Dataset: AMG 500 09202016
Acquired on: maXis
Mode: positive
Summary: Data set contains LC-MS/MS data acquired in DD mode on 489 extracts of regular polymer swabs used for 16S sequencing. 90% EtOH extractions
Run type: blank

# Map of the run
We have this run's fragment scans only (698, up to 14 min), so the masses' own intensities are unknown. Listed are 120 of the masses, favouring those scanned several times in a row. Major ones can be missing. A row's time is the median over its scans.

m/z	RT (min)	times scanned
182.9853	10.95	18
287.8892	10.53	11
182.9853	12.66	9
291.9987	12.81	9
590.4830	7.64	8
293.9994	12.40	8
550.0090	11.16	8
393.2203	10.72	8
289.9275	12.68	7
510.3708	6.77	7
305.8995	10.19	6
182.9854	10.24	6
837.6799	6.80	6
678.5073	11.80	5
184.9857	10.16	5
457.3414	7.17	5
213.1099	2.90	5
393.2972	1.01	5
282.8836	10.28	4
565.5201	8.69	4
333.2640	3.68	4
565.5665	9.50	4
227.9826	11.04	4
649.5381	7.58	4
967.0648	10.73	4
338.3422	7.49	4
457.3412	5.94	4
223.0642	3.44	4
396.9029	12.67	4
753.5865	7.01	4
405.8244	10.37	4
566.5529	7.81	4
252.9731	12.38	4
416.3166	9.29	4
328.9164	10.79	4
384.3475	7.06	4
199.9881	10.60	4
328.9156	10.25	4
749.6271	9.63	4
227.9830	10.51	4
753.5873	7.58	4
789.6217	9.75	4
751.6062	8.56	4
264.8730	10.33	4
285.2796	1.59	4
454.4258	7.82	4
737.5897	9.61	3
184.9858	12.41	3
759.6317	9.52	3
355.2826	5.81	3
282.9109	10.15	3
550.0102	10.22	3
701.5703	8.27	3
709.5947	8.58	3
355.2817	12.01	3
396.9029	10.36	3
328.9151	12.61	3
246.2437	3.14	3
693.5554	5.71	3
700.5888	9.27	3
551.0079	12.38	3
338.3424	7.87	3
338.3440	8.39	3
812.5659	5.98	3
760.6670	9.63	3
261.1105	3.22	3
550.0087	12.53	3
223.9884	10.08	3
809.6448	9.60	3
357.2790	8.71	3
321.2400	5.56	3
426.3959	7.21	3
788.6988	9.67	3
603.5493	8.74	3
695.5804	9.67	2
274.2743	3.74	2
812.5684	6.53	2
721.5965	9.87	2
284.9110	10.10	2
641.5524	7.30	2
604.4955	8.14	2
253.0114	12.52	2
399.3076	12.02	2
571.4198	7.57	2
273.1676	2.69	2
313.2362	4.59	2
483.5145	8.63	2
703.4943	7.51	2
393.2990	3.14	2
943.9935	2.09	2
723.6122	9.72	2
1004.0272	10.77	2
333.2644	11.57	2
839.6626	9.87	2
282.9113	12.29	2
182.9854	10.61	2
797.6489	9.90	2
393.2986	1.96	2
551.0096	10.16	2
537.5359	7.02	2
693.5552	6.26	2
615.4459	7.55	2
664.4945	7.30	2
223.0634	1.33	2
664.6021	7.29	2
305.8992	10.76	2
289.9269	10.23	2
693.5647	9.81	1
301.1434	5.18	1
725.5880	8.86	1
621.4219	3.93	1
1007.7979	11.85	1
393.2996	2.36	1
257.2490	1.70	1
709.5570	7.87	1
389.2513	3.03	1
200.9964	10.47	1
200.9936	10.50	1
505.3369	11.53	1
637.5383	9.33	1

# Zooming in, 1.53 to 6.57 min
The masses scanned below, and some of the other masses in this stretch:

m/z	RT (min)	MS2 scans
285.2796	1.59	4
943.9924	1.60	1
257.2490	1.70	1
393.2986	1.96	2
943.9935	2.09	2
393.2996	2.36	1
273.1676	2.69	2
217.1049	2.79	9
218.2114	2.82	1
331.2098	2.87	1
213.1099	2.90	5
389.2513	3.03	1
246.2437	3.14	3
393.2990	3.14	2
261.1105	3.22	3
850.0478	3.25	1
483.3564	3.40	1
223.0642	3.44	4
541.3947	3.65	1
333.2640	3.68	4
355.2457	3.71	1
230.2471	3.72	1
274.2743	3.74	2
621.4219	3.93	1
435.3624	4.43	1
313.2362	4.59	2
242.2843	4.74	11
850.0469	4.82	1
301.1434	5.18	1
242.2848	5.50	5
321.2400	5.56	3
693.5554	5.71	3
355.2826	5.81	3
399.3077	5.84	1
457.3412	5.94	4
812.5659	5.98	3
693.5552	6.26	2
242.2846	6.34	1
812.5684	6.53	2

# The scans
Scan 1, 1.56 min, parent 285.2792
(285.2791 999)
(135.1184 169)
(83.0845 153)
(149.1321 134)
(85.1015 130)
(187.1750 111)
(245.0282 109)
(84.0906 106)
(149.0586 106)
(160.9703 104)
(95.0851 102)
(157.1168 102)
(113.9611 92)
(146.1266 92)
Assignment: Best ion formula, uncertain: C18H37O2+.

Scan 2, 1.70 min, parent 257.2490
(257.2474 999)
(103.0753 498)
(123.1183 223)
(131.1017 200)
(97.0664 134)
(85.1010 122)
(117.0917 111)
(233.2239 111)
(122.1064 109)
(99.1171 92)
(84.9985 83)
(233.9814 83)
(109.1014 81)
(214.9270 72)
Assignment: Best ion formula, uncertain: C16H33O2+.

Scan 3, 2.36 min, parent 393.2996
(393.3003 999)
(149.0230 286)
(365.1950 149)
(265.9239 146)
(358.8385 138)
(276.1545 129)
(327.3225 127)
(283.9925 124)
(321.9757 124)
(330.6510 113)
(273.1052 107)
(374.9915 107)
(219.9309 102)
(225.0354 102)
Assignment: Best ion formula, uncertain: C24H41O4+. Much of the strong signal is not assigned to this ion.

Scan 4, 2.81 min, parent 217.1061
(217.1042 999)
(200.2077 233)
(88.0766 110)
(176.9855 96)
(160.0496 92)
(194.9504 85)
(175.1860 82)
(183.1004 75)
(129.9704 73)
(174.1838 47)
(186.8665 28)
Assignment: Not annotated.

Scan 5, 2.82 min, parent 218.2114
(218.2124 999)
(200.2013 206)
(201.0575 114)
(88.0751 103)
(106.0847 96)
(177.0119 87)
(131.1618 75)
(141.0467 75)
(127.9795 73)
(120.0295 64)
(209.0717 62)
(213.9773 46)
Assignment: The ion is C12H28NO2+.

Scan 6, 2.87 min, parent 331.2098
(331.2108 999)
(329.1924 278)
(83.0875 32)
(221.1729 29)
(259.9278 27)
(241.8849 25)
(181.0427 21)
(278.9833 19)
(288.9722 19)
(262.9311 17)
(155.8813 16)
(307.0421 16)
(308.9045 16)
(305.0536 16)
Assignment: The ion is C15H32NaO6+. Another ion of the same compound would help confirm this.

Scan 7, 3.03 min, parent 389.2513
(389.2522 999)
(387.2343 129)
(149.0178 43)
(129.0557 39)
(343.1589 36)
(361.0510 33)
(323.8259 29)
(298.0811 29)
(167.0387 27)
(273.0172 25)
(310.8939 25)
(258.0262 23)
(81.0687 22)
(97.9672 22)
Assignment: Unassigned.

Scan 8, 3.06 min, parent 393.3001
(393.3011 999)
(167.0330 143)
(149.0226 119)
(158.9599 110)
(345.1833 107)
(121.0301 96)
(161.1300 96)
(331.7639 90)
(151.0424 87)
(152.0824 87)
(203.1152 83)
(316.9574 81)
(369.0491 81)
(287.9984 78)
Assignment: Best ion formula, uncertain: C24H41O4+.

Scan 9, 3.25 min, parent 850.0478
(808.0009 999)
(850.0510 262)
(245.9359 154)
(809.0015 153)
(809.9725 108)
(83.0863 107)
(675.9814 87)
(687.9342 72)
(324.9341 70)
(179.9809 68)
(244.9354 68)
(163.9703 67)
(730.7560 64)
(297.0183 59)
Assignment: Precursor loses C3H6 to 808.0009.

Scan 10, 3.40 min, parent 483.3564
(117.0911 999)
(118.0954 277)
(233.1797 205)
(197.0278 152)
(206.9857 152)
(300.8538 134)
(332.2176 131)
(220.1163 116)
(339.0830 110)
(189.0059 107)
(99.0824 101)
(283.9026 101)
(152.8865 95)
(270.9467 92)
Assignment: Best ion formula, uncertain: C24H51O9+. This scan alone may not settle the call. Much of the strong signal is not assigned to this ion.

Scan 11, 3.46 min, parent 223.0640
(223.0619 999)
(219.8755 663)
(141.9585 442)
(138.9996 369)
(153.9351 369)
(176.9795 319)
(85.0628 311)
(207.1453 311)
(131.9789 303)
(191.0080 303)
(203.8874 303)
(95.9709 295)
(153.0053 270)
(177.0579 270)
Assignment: Precursor loses CH2O2 to 177.0579.

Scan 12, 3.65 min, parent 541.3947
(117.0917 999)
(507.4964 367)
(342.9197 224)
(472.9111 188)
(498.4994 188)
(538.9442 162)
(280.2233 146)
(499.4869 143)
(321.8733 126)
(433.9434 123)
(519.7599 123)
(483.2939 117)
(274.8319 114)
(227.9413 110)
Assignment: The ion is C27H57O10+. This scan alone may not settle the call. Much of the strong signal is not assigned to this ion.

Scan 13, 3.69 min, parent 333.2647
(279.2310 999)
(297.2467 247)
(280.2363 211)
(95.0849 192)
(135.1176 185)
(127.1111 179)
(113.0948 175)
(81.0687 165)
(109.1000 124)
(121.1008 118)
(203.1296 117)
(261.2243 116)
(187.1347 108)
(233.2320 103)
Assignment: Likely formula C18H36O5 ([M+H]+, ion C18H37O5+).
Chance of each structure for C18H36O5 [M+H]+: 10,11,12-trihydroxyoctadecanoic acid, CCCCCCC(O)C(O)C(O)CCCCCCCCC(=O)O (0.09) | 9,11,12-trihydroxyoctadecanoic acid, CCCCCCC(O)C(O)CC(O)CCCCCCCC(=O)O (0.04) | 9,10,12-trihydroxyoctadecanoic acid, CCCCCCC(O)CC(O)C(O)CCCCCCCC(=O)O (0.04) | Isophloionolic acid, O=C(O)CCCCCCCC(O)C(O)CCCCCCCCO (0.03) | none of these (0.80)
Peak assignments: m/z 81.0687 C6H9+ | m/z 95.0849 C7H11+ | m/z 109.1000 C8H13+ | m/z 121.1008 C9H13+ | m/z 127.1111 C8H15O+ | m/z 135.1176 C10H15+ | m/z 279.2310 C18H31O2+

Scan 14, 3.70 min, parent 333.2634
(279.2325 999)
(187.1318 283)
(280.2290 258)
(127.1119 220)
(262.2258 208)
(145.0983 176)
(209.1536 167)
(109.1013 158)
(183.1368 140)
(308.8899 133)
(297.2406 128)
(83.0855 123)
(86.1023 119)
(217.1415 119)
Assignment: Best ion formula, uncertain: C18H37O5+.
Chance of each structure for C18H36O5 [M+H]+: Isophloionolic acid, O=C(O)CCCCCCCC(O)C(O)CCCCCCCCO (0.15) | 9,10,13-trihydroxystearic acid, CCCCCC(O)CCC(O)C(O)CCCCCCCC(=O)O (0.05) | 9,10,12-trihydroxyoctadecanoic acid, CCCCCCC(O)CC(O)C(O)CCCCCCCC(=O)O (0.05) | none of these (0.75)
Peak assignments: m/z 83.0855 C6H11+ | m/z 109.1013 C8H13+ | m/z 127.1119 C8H15O+ | m/z 183.1368 C11H19O2+ | m/z 187.1318 C10H19O3+ | m/z 279.2325 C18H31O2+ | m/z 297.2406 C18H33O3+

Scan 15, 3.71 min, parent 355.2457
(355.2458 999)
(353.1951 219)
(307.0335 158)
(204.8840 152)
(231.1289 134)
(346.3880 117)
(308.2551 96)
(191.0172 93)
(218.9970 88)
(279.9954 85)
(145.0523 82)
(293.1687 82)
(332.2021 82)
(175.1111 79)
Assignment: Comes out with scan 13, and the two masses fit one molecule, C18H36O5, as [M+H]+ there and [M+Na]+ here. That would make the ion C18H36NaO5+.

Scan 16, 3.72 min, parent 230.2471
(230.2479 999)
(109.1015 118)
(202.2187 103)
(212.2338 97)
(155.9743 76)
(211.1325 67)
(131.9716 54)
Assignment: Best ion formula, uncertain: C14H32NO+.

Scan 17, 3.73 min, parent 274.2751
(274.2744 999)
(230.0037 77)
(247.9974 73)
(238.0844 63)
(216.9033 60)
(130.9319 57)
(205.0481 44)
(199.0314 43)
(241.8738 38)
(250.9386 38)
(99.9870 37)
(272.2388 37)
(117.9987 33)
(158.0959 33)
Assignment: Best ion formula, uncertain: C16H36NO2+. This scan alone may not settle the call.

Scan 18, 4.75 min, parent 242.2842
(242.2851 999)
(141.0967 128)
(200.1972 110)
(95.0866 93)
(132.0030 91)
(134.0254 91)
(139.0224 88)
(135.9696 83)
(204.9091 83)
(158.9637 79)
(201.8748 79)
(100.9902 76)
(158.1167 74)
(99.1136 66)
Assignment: Best ion formula, uncertain: C16H36N+.

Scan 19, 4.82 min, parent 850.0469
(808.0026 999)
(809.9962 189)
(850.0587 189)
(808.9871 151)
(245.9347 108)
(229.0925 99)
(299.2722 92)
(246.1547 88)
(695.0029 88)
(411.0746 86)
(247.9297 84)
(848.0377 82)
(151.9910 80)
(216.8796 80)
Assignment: Precursor loses C3H6 to 808.0026.

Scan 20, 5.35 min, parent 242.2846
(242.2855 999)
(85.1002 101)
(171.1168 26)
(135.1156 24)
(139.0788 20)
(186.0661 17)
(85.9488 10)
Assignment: The ion is C16H36N+.
Peak assignments: m/z 85.1002 C6H13+ | m/z 242.2855 C16H36N+ precursor

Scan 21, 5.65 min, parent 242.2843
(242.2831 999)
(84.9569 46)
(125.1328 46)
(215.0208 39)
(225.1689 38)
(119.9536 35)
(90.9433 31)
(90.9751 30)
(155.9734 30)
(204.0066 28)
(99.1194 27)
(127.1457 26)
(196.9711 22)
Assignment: Best ion formula, uncertain: C16H36N+.

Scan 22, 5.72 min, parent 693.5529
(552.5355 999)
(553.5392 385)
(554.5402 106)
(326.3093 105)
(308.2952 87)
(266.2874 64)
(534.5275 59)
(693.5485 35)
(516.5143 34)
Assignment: Probably PE-Cer 35:0;O3, C37H77N2O7P, as [M+H]+.
Peak assignments: m/z 308.2952 C20H38NO+ | m/z 552.5355 C35H70NO3+ | m/z 693.5485 C37H78N2O7P+ precursor

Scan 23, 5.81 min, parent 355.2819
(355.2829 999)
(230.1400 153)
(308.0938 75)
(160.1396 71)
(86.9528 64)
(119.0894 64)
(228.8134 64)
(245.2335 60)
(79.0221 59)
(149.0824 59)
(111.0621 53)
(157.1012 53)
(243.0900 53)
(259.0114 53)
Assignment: Best ion formula, uncertain: C21H39O4+. This scan alone may not settle the call.

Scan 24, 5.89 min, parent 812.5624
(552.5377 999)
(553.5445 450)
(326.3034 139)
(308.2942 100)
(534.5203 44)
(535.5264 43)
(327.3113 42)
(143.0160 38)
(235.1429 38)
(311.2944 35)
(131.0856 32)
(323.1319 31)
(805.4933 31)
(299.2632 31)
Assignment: Likely formula C41H82NO12P ([M+H]+, ion C41H83NO12P+).
Peak assignments: m/z 308.2942 C20H38NO+ | m/z 326.3034 C20H40NO2+ | m/z 534.5203 C35H68NO2+ | m/z 535.5264 C39H67+

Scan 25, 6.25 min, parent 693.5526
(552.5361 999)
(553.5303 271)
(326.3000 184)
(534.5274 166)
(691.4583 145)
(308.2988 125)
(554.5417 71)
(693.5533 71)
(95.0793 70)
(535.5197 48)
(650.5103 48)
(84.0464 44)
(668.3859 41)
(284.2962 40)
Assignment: Probably PE-Cer 35:0;O3, C37H77N2O7P, as [M+H]+.
Peak assignments: m/z 535.5197 C34H67N2O2+ | m/z 552.5361 C35H70NO3+ | m/z 553.5303 C34H69N2O3+ | m/z 650.5103 C35H73NO7P+ | m/z 693.5533 C37H78N2O7P+ precursor

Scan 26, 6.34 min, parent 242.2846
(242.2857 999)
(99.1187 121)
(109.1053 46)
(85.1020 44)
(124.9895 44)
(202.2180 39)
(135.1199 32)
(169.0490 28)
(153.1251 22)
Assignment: The ion is C16H36N+.

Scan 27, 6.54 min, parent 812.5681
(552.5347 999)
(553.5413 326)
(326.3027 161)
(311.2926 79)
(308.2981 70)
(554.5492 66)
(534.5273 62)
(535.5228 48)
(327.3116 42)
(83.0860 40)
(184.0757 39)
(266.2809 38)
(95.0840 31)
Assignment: Likely formula C41H82NO12P ([M+H]+, ion C41H83NO12P+).
Peak assignments: m/z 83.0860 C6H11+ | m/z 311.2926 C20H39O2+ | m/z 326.3027 C20H40NO2+ | m/z 535.5228 C39H67+ | m/z 552.5347 C35H70NO3+ | m/z 554.5492 C35H72NO3+

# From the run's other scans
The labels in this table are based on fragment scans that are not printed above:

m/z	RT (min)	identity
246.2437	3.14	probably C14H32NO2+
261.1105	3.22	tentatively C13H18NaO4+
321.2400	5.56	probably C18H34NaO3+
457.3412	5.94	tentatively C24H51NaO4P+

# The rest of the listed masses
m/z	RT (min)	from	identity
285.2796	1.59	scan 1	tentatively C18H37O2+
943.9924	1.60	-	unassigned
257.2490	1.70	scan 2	tentatively C16H33O2+
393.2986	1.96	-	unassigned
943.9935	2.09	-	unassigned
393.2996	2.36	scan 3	tentatively C24H41O4+ (the spectrum may be mixed)
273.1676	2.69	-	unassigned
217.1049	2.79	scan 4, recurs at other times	unassigned (perhaps background, or a peak's tail)
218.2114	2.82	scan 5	probably C12H28NO2+
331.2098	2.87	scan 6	probably C15H32NaO6+
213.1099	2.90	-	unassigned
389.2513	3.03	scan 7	unassigned
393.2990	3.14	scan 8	tentatively C24H41O4+
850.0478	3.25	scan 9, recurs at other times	unassigned (perhaps background, or a peak's tail)
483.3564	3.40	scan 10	tentatively C24H51O9+ (the spectrum may be mixed)
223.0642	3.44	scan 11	unassigned
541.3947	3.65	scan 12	probably C27H57O10+ (the spectrum may be mixed)
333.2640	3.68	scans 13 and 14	probably C18H36O5 [M+H]+
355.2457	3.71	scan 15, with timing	probably [M+Na]+ of the molecule that gives 333.2640 (C18H36O5)
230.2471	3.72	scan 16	tentatively C14H32NO+
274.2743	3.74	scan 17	tentatively C16H36NO2+
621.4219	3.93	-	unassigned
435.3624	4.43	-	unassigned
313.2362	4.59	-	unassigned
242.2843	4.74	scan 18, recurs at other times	tentatively C16H36N+ (perhaps background, or a peak's tail)
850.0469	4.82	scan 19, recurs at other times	unassigned (perhaps background, or a peak's tail)
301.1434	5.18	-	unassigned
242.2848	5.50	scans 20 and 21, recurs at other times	C16H36N+ (perhaps background, or a peak's tail)
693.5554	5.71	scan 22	likely PE-Cer 35:0;O3, C37H77N2O7P [M+H]+
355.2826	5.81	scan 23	tentatively C21H39O4+
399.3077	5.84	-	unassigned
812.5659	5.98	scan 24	probably C41H82NO12P [M+H]+
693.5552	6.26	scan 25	likely PE-Cer 35:0;O3, C37H77N2O7P [M+H]+
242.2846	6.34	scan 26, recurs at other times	probably C16H36N+ (perhaps background, or a peak's tail)
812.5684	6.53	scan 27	probably C41H82NO12P [M+H]+

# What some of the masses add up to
- At 3.68 min, 2 masses probably come from one molecule, C18H36O5: 333.2640 [M+H]+ and 355.2457 [M+Na]+.